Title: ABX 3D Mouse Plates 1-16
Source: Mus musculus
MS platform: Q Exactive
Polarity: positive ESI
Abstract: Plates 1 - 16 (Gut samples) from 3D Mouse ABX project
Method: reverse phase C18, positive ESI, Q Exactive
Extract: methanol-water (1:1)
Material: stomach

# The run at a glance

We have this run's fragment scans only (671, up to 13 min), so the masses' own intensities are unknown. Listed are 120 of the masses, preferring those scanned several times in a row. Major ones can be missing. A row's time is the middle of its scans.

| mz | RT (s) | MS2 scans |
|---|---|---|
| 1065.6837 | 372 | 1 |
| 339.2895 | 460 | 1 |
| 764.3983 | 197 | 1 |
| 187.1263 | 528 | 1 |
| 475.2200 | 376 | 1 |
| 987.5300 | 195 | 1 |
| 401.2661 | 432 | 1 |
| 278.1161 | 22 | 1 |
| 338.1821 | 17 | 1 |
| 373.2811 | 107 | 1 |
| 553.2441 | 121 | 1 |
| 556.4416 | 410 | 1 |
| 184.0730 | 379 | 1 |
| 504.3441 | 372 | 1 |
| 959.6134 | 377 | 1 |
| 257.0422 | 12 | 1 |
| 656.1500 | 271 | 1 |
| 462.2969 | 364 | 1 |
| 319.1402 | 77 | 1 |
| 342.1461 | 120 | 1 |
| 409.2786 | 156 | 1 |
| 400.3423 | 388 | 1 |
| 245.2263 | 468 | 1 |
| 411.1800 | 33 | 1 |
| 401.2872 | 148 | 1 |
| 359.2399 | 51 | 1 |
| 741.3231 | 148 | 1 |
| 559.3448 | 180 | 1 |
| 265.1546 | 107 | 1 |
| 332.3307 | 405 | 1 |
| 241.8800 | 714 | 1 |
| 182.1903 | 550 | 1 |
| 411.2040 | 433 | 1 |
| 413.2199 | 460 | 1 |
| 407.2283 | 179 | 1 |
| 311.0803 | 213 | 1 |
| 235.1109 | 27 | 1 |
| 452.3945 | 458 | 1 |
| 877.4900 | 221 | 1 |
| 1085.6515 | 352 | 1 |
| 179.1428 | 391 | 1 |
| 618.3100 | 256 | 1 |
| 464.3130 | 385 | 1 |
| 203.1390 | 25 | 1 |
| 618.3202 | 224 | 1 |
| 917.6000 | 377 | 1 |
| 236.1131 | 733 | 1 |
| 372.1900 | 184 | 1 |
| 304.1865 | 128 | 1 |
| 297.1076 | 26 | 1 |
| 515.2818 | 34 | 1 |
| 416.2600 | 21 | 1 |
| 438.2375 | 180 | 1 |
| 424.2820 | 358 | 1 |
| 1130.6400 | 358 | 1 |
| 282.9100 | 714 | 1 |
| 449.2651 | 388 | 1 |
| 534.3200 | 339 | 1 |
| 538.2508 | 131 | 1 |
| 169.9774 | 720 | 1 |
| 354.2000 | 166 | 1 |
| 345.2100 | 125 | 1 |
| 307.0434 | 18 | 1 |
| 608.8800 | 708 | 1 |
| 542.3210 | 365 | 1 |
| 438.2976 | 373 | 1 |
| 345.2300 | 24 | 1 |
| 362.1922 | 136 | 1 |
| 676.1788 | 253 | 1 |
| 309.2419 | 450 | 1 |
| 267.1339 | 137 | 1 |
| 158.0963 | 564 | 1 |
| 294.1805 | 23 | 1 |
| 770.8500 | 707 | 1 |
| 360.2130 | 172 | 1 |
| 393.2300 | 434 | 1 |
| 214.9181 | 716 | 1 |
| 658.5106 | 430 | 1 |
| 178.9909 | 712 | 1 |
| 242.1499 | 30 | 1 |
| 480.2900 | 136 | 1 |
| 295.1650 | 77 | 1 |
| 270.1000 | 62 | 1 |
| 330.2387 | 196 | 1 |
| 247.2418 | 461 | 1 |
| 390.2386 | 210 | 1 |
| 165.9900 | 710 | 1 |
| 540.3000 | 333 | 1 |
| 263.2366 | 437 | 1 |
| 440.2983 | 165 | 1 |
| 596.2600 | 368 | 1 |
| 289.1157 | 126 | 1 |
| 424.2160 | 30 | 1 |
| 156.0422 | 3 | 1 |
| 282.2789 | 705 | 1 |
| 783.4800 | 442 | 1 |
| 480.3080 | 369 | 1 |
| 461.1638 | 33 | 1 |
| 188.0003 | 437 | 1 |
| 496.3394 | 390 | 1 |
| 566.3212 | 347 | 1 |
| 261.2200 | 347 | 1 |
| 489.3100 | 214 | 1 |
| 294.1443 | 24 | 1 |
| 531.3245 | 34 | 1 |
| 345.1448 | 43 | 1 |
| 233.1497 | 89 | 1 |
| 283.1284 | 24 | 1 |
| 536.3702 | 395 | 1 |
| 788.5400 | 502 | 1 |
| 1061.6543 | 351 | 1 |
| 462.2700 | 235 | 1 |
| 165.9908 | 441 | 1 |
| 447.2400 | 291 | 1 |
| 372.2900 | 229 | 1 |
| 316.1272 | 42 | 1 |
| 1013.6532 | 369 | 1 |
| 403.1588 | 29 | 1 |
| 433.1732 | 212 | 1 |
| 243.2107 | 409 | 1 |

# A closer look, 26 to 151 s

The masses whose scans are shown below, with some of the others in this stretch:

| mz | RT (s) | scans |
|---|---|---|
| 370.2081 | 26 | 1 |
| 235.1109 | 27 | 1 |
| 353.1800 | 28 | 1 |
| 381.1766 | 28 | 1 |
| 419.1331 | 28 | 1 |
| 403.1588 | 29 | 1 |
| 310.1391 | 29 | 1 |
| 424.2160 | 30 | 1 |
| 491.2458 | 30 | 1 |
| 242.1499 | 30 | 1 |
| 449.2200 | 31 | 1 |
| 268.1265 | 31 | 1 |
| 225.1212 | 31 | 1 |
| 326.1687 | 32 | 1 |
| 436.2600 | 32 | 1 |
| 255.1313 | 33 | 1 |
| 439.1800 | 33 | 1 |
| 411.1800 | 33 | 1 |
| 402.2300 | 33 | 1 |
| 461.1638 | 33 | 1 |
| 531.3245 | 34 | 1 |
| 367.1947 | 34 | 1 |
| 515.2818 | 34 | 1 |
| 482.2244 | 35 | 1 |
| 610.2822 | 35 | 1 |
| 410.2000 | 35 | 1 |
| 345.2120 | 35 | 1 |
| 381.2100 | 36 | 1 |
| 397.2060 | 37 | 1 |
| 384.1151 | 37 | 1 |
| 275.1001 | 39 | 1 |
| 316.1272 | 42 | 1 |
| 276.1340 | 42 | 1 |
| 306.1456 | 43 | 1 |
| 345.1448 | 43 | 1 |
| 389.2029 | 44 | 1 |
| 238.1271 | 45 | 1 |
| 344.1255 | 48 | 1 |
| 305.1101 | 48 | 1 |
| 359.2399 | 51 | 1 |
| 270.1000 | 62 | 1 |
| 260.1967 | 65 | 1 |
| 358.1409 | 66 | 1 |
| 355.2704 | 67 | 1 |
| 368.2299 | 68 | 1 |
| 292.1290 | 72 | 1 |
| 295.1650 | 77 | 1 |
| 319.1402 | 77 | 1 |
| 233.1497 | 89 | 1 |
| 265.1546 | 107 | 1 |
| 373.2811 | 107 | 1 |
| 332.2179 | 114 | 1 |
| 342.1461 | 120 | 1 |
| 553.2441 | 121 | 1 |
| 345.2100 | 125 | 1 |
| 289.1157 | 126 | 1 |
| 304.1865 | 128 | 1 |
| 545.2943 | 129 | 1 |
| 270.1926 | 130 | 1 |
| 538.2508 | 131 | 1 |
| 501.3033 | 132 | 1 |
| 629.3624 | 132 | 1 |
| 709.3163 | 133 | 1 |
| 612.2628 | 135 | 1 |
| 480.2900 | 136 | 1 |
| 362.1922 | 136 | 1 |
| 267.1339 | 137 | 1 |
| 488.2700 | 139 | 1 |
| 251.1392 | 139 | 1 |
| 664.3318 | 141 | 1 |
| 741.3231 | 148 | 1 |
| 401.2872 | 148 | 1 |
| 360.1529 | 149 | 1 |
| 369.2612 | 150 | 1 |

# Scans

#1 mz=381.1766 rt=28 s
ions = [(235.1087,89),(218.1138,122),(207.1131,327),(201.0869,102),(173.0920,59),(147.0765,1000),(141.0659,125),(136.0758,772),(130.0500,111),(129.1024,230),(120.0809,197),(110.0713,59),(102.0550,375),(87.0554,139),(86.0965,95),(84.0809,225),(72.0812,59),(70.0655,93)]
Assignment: Tentatively Tyr-Ala-Gln, CC(NC(=O)C(N)Cc1ccc(O)cc1)C(=O)NC(CCC(N)=O)C(=O)O or a related isomer (C17H24N4O6, [M+H]+). (p = 0.60).
Peak assignments: 70.0655 C4H8N+; 72.0812 C4H10N+; 84.0809 C5H10N+; 86.0965 C5H12N+; 87.0554 C3H7N2O+; 102.0550 C4H8NO2+; 110.0713 C5H8N3+; 120.0809 C8H10N+; 129.1024 C6H13N2O+; 130.0500 C5H8NO3+; 136.0758 C8H10NO+; 141.0659 C6H9N2O2+; 147.0765 C5H11N2O3+; 173.0920 C7H13N2O3+; 201.0869 C8H13N2O4+; 207.1131 C11H15N2O2+; 218.1138 C8H16N3O4+; 235.1087 C12H15N2O3+

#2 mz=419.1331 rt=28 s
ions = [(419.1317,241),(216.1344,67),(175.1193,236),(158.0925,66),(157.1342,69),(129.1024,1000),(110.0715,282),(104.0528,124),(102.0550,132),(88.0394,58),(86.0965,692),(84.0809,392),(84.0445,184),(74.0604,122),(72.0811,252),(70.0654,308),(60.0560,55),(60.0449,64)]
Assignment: Elutes with scan 1, and together they fit one molecule, C17H24N4O6, as [M+H]+ there and [M+K]+ here. Without that clue: By mass alone: 158.0925 C6H12N3O2+, 157.1342 C8H17N2O+, 129.1024 C6H13N2O+, 110.0715 C5H8N3+, 102.0550 C4H8NO2+, 88.0394 C3H6NO2+, 86.0965 C5H12N+, 84.0809 C5H10N+, 84.0445 C4H6NO+, 74.0604 C3H8NO+, 72.0811 C4H10N+, 70.0654 C4H8N+, 60.0449 C2H6NO+. Commonly read as 110.0715 (histidine immonium), 86.0965 (leucine or isoleucine immonium), 84.0809 (lysine or pipecolate immonium), though other structures fit.

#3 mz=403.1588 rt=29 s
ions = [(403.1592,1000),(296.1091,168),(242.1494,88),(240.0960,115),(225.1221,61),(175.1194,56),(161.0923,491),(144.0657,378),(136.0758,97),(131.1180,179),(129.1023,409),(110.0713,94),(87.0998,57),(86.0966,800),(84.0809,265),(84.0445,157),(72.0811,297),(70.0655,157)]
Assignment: Appears at about the same time as scan 1, and the two masses fit one molecule, C17H24N4O6, as [M+H]+ there and [M+Na]+ here. That would make the ion C17H24N4NaO6+.
Peak assignments: 70.0655 C4H8N+; 72.0811 C4H10N+; 84.0445 C4H6NO+; 84.0809 C5H10N+; 86.0966 C5H12N+; 110.0713 C5H8N3+; 129.1023 C6H13N2O+; 131.1180 C6H15N2O+; 136.0758 C8H10NO+; 144.0657 C6H10NO3+; 161.0923 C6H13N2O3+; 175.1194 C6H15N4O2+; 240.0960 C8H15N3NaO4+; 242.1494 C11H20N3O3+; 296.1091 C10H17N4NaO5+•; 403.1592 C17H24N4NaO6+ precursor

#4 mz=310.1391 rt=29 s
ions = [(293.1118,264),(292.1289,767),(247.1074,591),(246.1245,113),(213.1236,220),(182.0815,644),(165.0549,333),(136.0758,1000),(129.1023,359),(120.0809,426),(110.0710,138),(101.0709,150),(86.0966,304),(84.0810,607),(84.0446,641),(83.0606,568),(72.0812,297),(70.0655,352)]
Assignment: [M+H]+ of C14H19N3O5; probably Gln-Tyr, NC(=O)CCC(N)C(=O)NC(Cc1ccc(O)cc1)C(=O)O or a near isomer. (p = 0.72).
Peak assignments: 70.0655 C4H8N+; 72.0812 C4H10N+; 83.0606 C4H7N2+; 84.0446 C4H6NO+; 84.0810 C5H10N+; 86.0966 C5H12N+; 101.0709 C4H9N2O+; 110.0710 C5H8N3+; 120.0809 C8H10N+; 129.1023 C6H13N2O+; 136.0758 C8H10NO+; 165.0549 C9H9O3+; 182.0815 C9H12NO3+; 213.1236 C10H17N2O3+ loss of C4H3NO2; 246.1245 C13H16N3O2+ loss of CH2O2 + H2O; 247.1074 C13H15N2O3+ loss of CH5NO2; 292.1289 C14H18N3O4+ loss of H2O

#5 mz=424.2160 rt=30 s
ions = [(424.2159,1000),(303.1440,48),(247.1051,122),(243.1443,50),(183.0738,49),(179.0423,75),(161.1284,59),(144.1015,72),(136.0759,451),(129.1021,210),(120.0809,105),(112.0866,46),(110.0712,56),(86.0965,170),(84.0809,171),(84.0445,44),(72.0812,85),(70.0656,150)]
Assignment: Best ion formula, uncertain: C17H31N5NaO6+. (p = 0.67).
Peak assignments: 70.0656 C4H8N+; 72.0812 C4H10N+; 84.0445 C4H6NO+; 84.0809 C5H10N+; 86.0965 C5H12N+; 110.0712 C5H8N3+; 112.0866 C5H10N3+; 120.0809 C8H10N+; 129.1021 C6H13N2O+; 136.0759 C8H10NO+; 144.1015 C7H14NO2+; 161.1284 C7H17N2O2+; 179.0423 C6H8N2NaO3+; 183.0738 C6H12N2NaO3+; 247.1051 C11H16N2NaO3+; 424.2159 C17H31N5NaO6+ precursor

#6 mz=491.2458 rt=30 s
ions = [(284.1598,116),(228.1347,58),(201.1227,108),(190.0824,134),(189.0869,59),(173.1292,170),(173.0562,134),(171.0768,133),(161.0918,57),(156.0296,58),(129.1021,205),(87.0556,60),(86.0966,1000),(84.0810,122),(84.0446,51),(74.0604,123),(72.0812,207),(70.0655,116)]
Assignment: By mass alone: 173.0562 C6H9N2O4+, 171.0768 C7H11N2O3+, 161.0918 C6H13N2O3+, 156.0296 C6H6NO4+, 129.1021 C6H13N2O+, 87.0556 C3H7N2O+, 86.0966 C5H12N+, 84.0810 C5H10N+, 84.0446 C4H6NO+, 74.0604 C3H8NO+, 72.0812 C4H10N+, 70.0655 C4H8N+. Commonly read as 86.0966 (leucine or isoleucine immonium), though other structures fit.

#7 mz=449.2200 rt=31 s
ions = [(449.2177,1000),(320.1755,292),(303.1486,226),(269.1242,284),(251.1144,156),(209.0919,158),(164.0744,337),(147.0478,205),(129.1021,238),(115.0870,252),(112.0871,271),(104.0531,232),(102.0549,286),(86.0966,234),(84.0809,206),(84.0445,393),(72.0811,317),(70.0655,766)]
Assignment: Tentative formulas, best first: C22H33N4O4S+, score 0.10. By mass alone: 115.0870 C5H11N2O+, 112.0871 C5H10N3+, 102.0549 C4H8NO2+, 86.0966 C5H12N+, 84.0809 C5H10N+, 84.0445 C4H6NO+, 72.0811 C4H10N+, 70.0655 C4H8N+. Commonly read as 86.0966 (leucine or isoleucine immonium), 84.0809 (lysine or pipecolate immonium), 84.0445 (glutamate or glutamine fragment), though other structures fit.

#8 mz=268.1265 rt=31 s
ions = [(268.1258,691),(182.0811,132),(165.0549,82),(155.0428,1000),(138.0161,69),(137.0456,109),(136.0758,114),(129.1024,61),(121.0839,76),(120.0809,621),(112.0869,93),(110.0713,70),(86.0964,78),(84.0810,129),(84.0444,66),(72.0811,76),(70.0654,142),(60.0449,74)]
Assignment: Ion C10H19N3NaO4+, likely [M+Na]+ of C10H19N3O4; structure open. (p = 0.81).
Peak assignments: 60.0449 C2H6NO+; 70.0654 C4H8N+; 72.0811 C4H10N+; 84.0444 C4H6NO+; 84.0810 C5H10N+; 86.0964 C5H12N+; 110.0713 C5H8N3+; 112.0869 C5H10N3+; 120.0809 C8H10N+; 129.1024 C6H13N2O+; 136.0758 C8H10NO+; 138.0161 C4H5NNaO3+; 155.0428 C4H8N2NaO3+; 165.0549 C9H9O3+; 182.0811 C9H12NO3+; 268.1258 C10H19N3NaO4+ precursor

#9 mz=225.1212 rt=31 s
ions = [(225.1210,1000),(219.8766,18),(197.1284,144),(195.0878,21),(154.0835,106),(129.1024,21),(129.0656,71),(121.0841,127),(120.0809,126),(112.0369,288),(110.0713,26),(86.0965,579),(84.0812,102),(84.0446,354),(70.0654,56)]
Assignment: Ion C9H18N2NaO3+, likely [M+Na]+ of C9H18N2O3; structure open. (p = 0.90). Likely class: Carboxylic acids and derivatives. Another ion of the same compound would help confirm this.
Peak assignments: 70.0654 C4H8N+; 84.0446 C4H6NO+; 84.0812 C5H10N+; 86.0965 C5H12N+; 112.0369 C3H7NNaO2+; 120.0809 C8H10N+; 129.0656 C5H9N2O2+ loss of C4H9NaO; 154.0835 C6H13NNaO2+ loss of C3H5NO; 225.1210 C9H18N2NaO3+ precursor

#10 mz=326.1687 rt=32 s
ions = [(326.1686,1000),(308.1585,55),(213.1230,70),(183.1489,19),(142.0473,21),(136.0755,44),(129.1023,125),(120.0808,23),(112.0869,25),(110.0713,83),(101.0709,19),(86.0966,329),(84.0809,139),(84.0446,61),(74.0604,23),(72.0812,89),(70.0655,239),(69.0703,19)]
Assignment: Ion C13H25N3NaO5+, likely [M+Na]+ of C13H25N3O5; structure open. (p = 0.70).
Peak assignments: 69.0703 C5H9+; 70.0655 C4H8N+; 72.0812 C4H10N+; 74.0604 C3H8NO+; 84.0446 C4H6NO+; 84.0809 C5H10N+; 86.0966 C5H12N+; 101.0709 C4H9N2O+; 110.0713 C5H8N3+; 112.0869 C5H10N3+; 120.0808 C8H10N+; 129.1023 C6H13N2O+; 136.0755 C8H10NO+; 142.0473 C4H9NNaO3+; 183.1489 C10H19N2O+; 213.1230 C10H17N2O3+; 308.1585 C13H23N3NaO4+ loss of H2O; 326.1686 C13H25N3NaO5+ precursor

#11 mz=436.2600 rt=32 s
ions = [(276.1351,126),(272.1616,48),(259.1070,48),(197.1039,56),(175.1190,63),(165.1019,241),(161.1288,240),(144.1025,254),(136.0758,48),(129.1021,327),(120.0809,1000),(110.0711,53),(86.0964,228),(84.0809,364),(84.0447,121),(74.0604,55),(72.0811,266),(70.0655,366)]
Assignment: Tentative formulas, best first: C26H34N3O3+, score 0.24. By mass alone: 161.1288 C7H17N2O2+, 144.1025 C7H14NO2+, 129.1021 C6H13N2O+, 120.0809 C8H10N+, 110.0711 C5H8N3+, 86.0964 C5H12N+, 84.0809 C5H10N+, 84.0447 C4H6NO+, 74.0604 C3H8NO+, 72.0811 C4H10N+, 70.0655 C4H8N+. Commonly read as 120.0809 (phenylalanine immonium), 86.0964 (leucine or isoleucine immonium), 84.0809 (lysine or pipecolate immonium), though other structures fit.

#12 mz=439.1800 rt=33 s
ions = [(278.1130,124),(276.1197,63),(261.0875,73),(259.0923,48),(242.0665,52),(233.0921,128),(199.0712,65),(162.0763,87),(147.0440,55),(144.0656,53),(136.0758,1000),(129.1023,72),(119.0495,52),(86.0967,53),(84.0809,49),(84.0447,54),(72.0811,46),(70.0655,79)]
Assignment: Ion C19H27N4O8+, likely [M+H]+ of C19H26N4O8; structure open. (p = 0.85).
Peak assignments: 70.0655 C4H8N+; 72.0811 C4H10N+; 84.0447 C4H6NO+; 84.0809 C5H10N+; 86.0967 C5H12N+; 119.0495 C8H7O+; 129.1023 C6H13N2O+; 136.0758 C8H10NO+; 144.0656 C6H10NO3+; 147.0440 C9H7O2+; 162.0763 C6H12NO4+; 199.0712 C8H11N2O4+; 233.0921 C12H13N2O3+; 242.0665 C10H12NO6+; 259.0923 C10H15N2O6+; 261.0875 C13H13N2O4+; 276.1197 C10H18N3O6+; 278.1130 C13H16N3O4+

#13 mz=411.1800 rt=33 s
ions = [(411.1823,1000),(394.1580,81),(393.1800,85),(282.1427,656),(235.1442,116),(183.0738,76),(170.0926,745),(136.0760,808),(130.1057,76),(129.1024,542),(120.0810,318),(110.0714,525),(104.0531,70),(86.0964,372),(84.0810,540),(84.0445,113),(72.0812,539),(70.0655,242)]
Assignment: By mass alone: 170.0926 C7H12N3O2+, 136.0760 C8H10NO+, 129.1024 C6H13N2O+, 120.0810 C8H10N+, 110.0714 C5H8N3+, 86.0964 C5H12N+, 84.0810 C5H10N+, 84.0445 C4H6NO+, 72.0812 C4H10N+, 70.0655 C4H8N+. Commonly read as 136.0760 (tyrosine immonium), 120.0810 (phenylalanine immonium), 110.0714 (histidine immonium), though other structures fit.

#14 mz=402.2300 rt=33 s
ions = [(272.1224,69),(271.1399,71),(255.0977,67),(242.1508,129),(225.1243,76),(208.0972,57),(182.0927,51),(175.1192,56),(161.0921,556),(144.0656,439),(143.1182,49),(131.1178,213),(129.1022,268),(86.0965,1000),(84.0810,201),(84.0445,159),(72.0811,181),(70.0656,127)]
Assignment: By mass alone: 161.0921 C6H13N2O3+, 144.0656 C6H10NO3+, 131.1178 C6H15N2O+, 129.1022 C6H13N2O+, 86.0965 C5H12N+, 84.0810 C5H10N+, 84.0445 C4H6NO+, 72.0811 C4H10N+, 70.0656 C4H8N+. Commonly read as 86.0965 (leucine or isoleucine immonium), 84.0810 (lysine or pipecolate immonium), 84.0445 (glutamate or glutamine fragment), though other structures fit.

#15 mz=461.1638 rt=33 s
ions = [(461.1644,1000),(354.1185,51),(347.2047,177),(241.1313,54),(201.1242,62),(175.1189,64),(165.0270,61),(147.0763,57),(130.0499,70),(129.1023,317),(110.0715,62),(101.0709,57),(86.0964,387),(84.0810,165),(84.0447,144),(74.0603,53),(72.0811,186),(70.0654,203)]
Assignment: Tentatively Gln-Glu-Tyr, NC(=O)CCC(N)C(=O)NC(CCC(=O)O)C(=O)NC(Cc1ccc(O)cc1)C(=O)O or a related isomer (C19H26N4O8, [M+Na]+). Another ion of the same compound would help confirm this. (p = 0.52).
Peak assignments: 70.0654 C4H8N+; 72.0811 C4H10N+; 74.0603 C3H8NO+; 84.0447 C4H6NO+; 84.0810 C5H10N+; 86.0964 C5H12N+; 101.0709 C4H9N2O+; 110.0715 C5H8N3+; 129.1023 C6H13N2O+; 130.0499 C5H8NO3+; 147.0763 C5H11N2O3+; 165.0270 C5H6N2NaO3+; 175.1189 C6H15N4O2+; 241.1313 C13H18N2NaO+; 354.1185 C16H20NO8+; 461.1644 C19H26N4NaO8+ precursor

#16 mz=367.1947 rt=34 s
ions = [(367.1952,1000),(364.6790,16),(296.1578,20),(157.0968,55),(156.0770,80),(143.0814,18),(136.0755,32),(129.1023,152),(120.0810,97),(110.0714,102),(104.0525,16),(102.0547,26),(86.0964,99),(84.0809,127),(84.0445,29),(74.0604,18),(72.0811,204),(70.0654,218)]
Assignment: Ion C15H28N4NaO5+, likely [M+Na]+ of C15H28N4O5; structure open. Another ion of the same compound would help confirm this. (p = 0.90).
Peak assignments: 70.0654 C4H8N+; 72.0811 C4H10N+; 74.0604 C3H8NO+; 84.0445 C4H6NO+; 84.0809 C5H10N+; 86.0964 C5H12N+; 102.0547 C4H8NO2+; 110.0714 C5H8N3+; 120.0810 C8H10N+; 129.1023 C6H13N2O+; 136.0755 C8H10NO+; 143.0814 C6H11N2O2+; 156.0770 C6H10N3O2+; 157.0968 C7H13N2O2+; 296.1578 C12H23N3NaO4+ loss of C3H5NO; 367.1952 C15H28N4NaO5+ precursor

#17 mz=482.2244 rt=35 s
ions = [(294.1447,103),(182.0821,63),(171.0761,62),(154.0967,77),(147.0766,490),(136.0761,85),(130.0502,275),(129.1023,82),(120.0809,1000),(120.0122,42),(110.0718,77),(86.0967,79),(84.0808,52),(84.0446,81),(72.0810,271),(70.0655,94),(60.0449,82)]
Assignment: Best ion formula, uncertain: C19H33N5NaO8+. Another ion of the same compound would help confirm this. (p = 0.64).
Peak assignments: 60.0449 C2H6NO+; 70.0655 C4H8N+; 72.0810 C4H10N+; 84.0446 C4H6NO+; 84.0808 C5H10N+; 86.0967 C5H12N+; 110.0718 C5H8N3+; 120.0809 C8H10N+; 129.1023 C6H13N2O+; 130.0502 C5H8NO3+; 136.0761 C8H10NO+; 147.0766 C5H11N2O3+; 171.0761 C7H11N2O3+; 182.0821 C9H12NO3+; 294.1447 C14H20N3O4+

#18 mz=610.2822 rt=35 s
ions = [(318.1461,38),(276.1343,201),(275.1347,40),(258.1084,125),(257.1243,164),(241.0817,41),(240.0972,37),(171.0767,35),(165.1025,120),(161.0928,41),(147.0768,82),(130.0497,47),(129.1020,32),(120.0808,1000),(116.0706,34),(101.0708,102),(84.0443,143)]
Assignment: Best ion formula, uncertain: C26H40N7O10+. (p = 0.87). Likely class: Polypeptides. A better scan would help confirm this.
Peak assignments: 84.0443 C4H6NO+; 101.0708 C4H9N2O+; 120.0808 C8H10N+; 130.0497 C5H8NO3+; 147.0768 C5H11N2O3+; 161.0928 C6H13N2O3+; 165.1025 C9H13N2O+; 241.0817 C10H13N2O5+; 258.1084 C10H16N3O5+; 276.1343 C14H18N3O3+

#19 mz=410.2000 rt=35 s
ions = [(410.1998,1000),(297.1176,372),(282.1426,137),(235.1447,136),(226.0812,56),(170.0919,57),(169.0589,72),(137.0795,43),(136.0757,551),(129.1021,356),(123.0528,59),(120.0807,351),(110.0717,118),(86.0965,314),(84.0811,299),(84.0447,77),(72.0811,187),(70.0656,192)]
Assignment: Ion C16H29N5NaO6+, likely [M+Na]+ of C16H29N5O6; structure open. A better scan would help confirm this. (p = 0.86).
Peak assignments: 70.0656 C4H8N+; 72.0811 C4H10N+; 84.0447 C4H6NO+; 84.0811 C5H10N+; 86.0965 C5H12N+; 110.0717 C5H8N3+; 120.0807 C8H10N+; 123.0528 C4H8N2NaO+; 129.1021 C6H13N2O+; 136.0757 C8H10NO+; 169.0589 C5H10N2NaO3+; 170.0919 C7H12N3O2+; 235.1447 C13H19N2O2+; 282.1426 C11H21N3NaO4+; 297.1176 C10H18N4NaO5+; 410.1998 C16H29N5NaO6+ precursor

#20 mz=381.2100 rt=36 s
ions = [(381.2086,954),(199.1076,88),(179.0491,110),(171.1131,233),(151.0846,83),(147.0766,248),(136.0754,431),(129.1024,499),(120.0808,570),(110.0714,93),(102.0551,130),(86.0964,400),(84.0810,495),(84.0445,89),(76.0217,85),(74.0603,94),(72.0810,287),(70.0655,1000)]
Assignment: By mass alone: 171.1131 C8H15N2O2+, 147.0766 C5H11N2O3+, 129.1024 C6H13N2O+, 120.0808 C8H10N+, 110.0714 C5H8N3+, 102.0551 C4H8NO2+, 86.0964 C5H12N+, 84.0810 C5H10N+, 84.0445 C4H6NO+, 74.0603 C3H8NO+, 72.0810 C4H10N+, 70.0655 C4H8N+. Commonly read as 120.0808 (phenylalanine immonium), 86.0964 (leucine or isoleucine immonium), 84.0810 (lysine or pipecolate immonium), though other structures fit.

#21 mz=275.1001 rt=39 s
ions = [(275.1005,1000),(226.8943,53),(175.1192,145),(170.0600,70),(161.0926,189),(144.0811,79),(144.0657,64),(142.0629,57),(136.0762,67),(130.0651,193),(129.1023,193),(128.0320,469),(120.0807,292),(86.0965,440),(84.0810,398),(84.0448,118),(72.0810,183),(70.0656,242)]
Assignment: Ion C12H16N2NaO4+, likely [M+Na]+ of C12H16N2O4; structure open. (p = 0.96).
Ranked candidates for C12H16N2O4 [M+Na]+: H-Phe-Ser-OH, NC(Cc1ccccc1)C(=O)NC(CO)C(=O)O, p=0.17; Ser-phe, NC(CO)C(=O)NC(Cc1ccccc1)C(=O)O, p=0.05; none of these, p=0.78
Peak assignments: 70.0656 C4H8N+; 72.0810 C4H10N+; 84.0448 C4H6NO+; 84.0810 C5H10N+; 86.0965 C5H12N+; 120.0807 C8H10N+; 128.0320 C3H7NNaO3+; 129.1023 C6H13N2O+; 130.0651 C9H8N+; 136.0762 C8H10NO+; 142.0629 C8H9NNa+; 144.0657 C6H10NO3+; 144.0811 C10H10N+; 161.0926 C6H13N2O3+; 170.0600 C11H8NO+; 275.1005 C12H16N2NaO4+ precursor

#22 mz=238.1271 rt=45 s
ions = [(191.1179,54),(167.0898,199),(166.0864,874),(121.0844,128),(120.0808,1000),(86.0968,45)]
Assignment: Ion C12H17N2O3+, likely [M+H]+ of C12H16N2O3; structure open. The selected precursor is its M+1 isotope peak. (p = 0.91)

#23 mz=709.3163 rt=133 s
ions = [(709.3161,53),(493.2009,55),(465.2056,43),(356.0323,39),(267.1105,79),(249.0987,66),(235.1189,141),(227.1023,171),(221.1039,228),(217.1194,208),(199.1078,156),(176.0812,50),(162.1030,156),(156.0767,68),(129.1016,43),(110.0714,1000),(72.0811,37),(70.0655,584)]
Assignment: By mass alone: 156.0767 C6H10N3O2+, 110.0714 C5H8N3+, 70.0655 C4H8N+. Commonly read as 110.0714 (histidine immonium), 70.0655 (proline immonium), though other structures fit.

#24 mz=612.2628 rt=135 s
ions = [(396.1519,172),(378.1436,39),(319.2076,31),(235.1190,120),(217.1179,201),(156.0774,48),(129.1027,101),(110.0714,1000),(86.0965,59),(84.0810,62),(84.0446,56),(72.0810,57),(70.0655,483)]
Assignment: By mass alone: 129.1027 C6H13N2O+, 110.0714 C5H8N3+, 86.0965 C5H12N+, 84.0810 C5H10N+, 84.0446 C4H6NO+, 72.0810 C4H10N+, 70.0655 C4H8N+. Commonly read as 110.0714 (histidine immonium), 70.0655 (proline immonium), though other structures fit.

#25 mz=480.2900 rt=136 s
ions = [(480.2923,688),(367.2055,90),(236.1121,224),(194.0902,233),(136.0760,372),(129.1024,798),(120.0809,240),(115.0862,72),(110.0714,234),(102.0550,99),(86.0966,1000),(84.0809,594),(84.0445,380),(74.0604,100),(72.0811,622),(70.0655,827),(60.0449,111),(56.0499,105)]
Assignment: Ion C20H39N7NaO5+, likely [M+Na]+ of C20H39N7O5; structure open. Another ion of the same compound would help confirm this. (p = 0.84).
Peak assignments: 56.0499 C3H6N+; 60.0449 C2H6NO+; 70.0655 C4H8N+; 72.0811 C4H10N+; 74.0604 C3H8NO+; 84.0445 C4H6NO+; 84.0809 C5H10N+; 86.0966 C5H12N+; 102.0550 C4H8NO2+; 110.0714 C5H8N3+; 115.0862 C5H11N2O+; 120.0809 C8H10N+; 129.1024 C6H13N2O+; 136.0760 C8H10NO+; 194.0902 C7H13N3NaO2+; 236.1121 C8H15N5NaO2+; 367.2055 C14H28N6NaO4+; 480.2923 C20H39N7NaO5+ precursor

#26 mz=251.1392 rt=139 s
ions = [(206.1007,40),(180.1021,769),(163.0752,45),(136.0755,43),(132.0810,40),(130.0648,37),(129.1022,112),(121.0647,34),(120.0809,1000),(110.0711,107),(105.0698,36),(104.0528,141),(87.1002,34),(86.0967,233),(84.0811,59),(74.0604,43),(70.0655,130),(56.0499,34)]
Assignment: Ion C13H19N2O3+, likely [M+H]+ of C13H18N2O3; structure open. (p = 0.93).
Peak assignments: 70.0655 C4H8N+; 74.0604 C3H8NO+; 84.0811 C5H10N+; 86.0967 C5H12N+; 120.0809 C8H10N+; 129.1022 C6H13N2O+; 132.0810 C9H10N+; 136.0755 C8H10NO+; 163.0752 C10H11O2+ loss of C3H8N2O; 180.1021 C10H14NO2+ loss of C3H5NO

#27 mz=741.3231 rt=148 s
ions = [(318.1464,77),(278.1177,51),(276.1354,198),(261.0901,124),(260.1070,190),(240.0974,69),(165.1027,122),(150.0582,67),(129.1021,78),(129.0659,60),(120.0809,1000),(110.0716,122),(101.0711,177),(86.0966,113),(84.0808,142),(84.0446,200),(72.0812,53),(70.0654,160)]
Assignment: By mass alone: 165.1027 C9H13N2O+, 129.1021 C6H13N2O+, 129.0659 C5H9N2O2+, 120.0809 C8H10N+, 101.0711 C4H9N2O+, 86.0966 C5H12N+, 84.0808 C5H10N+, 84.0446 C4H6NO+, 72.0812 C4H10N+, 70.0654 C4H8N+. Commonly read as 120.0809 (phenylalanine immonium), 84.0446 (glutamate or glutamine fragment), 70.0654 (proline immonium), though other structures fit.

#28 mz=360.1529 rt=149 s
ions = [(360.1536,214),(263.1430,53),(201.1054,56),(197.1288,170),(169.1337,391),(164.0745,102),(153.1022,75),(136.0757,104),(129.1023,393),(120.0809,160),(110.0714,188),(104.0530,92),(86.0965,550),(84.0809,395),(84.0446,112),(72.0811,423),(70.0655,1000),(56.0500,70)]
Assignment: Formula C16H20F3N3O3 ([M+H]+), rings plus double bonds: 7. No structure assigned.
Peak assignments: 56.0500 C3H6N+; 70.0655 C4H8N+; 72.0811 C4H10N+; 84.0446 C4H6NO+; 84.0809 C5H10N+; 86.0965 C5H12N+; 110.0714 C5H8N3+; 120.0809 C8H10N+; 129.1023 C6H13N2O+; 136.0757 C8H10NO+; 153.1022 C8H13N2O+; 164.0745 C9H9FN2+•; 169.1337 C9H17N2O+; 201.1054 C6H15F2N2O3+; 360.1536 C16H21F3N3O3+ precursor

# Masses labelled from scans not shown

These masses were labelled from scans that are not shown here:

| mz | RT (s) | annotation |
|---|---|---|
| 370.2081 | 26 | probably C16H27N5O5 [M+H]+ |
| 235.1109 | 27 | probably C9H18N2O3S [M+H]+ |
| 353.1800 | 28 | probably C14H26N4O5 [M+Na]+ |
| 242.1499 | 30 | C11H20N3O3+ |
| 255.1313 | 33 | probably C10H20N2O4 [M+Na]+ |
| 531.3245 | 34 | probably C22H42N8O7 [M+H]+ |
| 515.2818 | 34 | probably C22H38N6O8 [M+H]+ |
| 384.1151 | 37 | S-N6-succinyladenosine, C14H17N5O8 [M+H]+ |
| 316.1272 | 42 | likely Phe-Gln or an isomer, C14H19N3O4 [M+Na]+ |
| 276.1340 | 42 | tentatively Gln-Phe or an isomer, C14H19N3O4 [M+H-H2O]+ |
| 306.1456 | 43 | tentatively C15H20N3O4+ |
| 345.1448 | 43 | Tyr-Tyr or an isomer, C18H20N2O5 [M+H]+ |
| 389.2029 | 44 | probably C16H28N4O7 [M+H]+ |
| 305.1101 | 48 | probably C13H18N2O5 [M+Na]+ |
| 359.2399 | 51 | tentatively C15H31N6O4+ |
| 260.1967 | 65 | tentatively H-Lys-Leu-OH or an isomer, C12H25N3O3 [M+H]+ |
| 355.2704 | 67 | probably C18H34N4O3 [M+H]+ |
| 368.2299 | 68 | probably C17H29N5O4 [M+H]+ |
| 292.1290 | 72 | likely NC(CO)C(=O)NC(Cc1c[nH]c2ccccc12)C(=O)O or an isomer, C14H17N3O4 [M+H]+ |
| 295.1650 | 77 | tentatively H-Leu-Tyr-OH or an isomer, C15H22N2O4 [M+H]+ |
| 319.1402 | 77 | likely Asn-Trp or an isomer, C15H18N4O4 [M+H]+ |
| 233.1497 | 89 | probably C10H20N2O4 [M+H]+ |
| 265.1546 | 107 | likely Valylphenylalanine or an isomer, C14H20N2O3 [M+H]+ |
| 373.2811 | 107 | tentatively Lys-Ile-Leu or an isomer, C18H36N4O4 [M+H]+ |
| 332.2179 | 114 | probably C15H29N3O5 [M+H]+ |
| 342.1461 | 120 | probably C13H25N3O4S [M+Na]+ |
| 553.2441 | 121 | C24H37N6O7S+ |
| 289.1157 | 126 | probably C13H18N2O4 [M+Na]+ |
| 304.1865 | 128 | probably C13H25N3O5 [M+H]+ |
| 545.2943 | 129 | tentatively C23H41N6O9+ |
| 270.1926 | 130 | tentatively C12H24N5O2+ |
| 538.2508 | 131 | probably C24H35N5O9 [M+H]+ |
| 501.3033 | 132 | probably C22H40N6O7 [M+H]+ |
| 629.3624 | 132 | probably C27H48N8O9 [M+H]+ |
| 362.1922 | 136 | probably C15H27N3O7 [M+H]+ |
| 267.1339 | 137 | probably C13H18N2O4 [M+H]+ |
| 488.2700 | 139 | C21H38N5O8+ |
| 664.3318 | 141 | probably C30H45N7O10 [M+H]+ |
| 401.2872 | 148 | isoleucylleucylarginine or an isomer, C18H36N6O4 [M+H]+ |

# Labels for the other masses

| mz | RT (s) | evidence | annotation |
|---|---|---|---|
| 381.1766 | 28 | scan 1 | tentatively Tyr-Ala-Gln or an isomer, C17H24N4O6 [M+H]+ |
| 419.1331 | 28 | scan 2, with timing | probably [M+K]+ of the molecule that gives 381.1766 (tentatively Tyr-Ala-Gln or an isomer) |
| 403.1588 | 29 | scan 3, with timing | probably [M+Na]+ of the molecule that gives 381.1766 (tentatively Tyr-Ala-Gln or an isomer) |
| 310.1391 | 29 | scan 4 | likely Gln-Tyr or an isomer, C14H19N3O5 [M+H]+ |
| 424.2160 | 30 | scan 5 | tentatively C17H31N5NaO6+ |
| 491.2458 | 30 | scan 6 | unassigned |
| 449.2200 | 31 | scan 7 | unassigned |
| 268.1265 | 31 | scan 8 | probably C10H19N3O4 [M+Na]+ |
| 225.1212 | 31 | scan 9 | probably C9H18N2O3 [M+Na]+ |
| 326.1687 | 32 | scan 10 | probably C13H25N3O5 [M+Na]+ |
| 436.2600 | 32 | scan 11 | unassigned |
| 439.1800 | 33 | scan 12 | probably C19H26N4O8 [M+H]+ |
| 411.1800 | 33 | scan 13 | unassigned |
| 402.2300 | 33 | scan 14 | unassigned |
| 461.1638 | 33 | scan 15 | tentatively Gln-Glu-Tyr or an isomer, C19H26N4O8 [M+Na]+ |
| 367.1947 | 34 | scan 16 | probably C15H28N4O5 [M+Na]+ |
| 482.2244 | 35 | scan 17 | tentatively C19H33N5NaO8+ |
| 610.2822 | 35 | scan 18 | tentatively C26H40N7O10+ |
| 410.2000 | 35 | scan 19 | probably C16H29N5O6 [M+Na]+ |
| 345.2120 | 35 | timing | probably [M+H]+ of the molecule that gives 367.1947 (C15H28N4O5) |
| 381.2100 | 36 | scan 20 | unassigned |
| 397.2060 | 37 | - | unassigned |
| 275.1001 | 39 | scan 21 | probably C12H16N2O4 [M+Na]+ |
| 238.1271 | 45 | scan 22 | perhaps an isotope peak of C12H17N2O3+ |
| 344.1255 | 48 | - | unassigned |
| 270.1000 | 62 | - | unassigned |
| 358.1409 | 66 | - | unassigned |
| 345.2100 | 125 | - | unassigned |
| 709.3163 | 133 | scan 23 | unassigned |
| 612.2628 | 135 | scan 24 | unassigned |
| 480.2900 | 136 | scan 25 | probably C20H39N7O5 [M+Na]+ |
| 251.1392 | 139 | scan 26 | probably C13H18N2O3 [M+H]+ |
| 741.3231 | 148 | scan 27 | unassigned |
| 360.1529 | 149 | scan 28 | probably C16H20F3N3O3 [M+H]+ |
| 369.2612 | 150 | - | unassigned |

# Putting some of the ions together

- At 28 s, 3 masses probably come from one molecule, tentatively Tyr-Ala-Gln or an isomer (C17H24N4O6): 381.1766 [M+H]+, 403.1588 [M+Na]+ and 419.1331 [M+K]+.
- At 34 s, 2 masses probably come from one molecule, C15H28N4O5: 367.1947 [M+Na]+ and 345.2120 [M+H]+.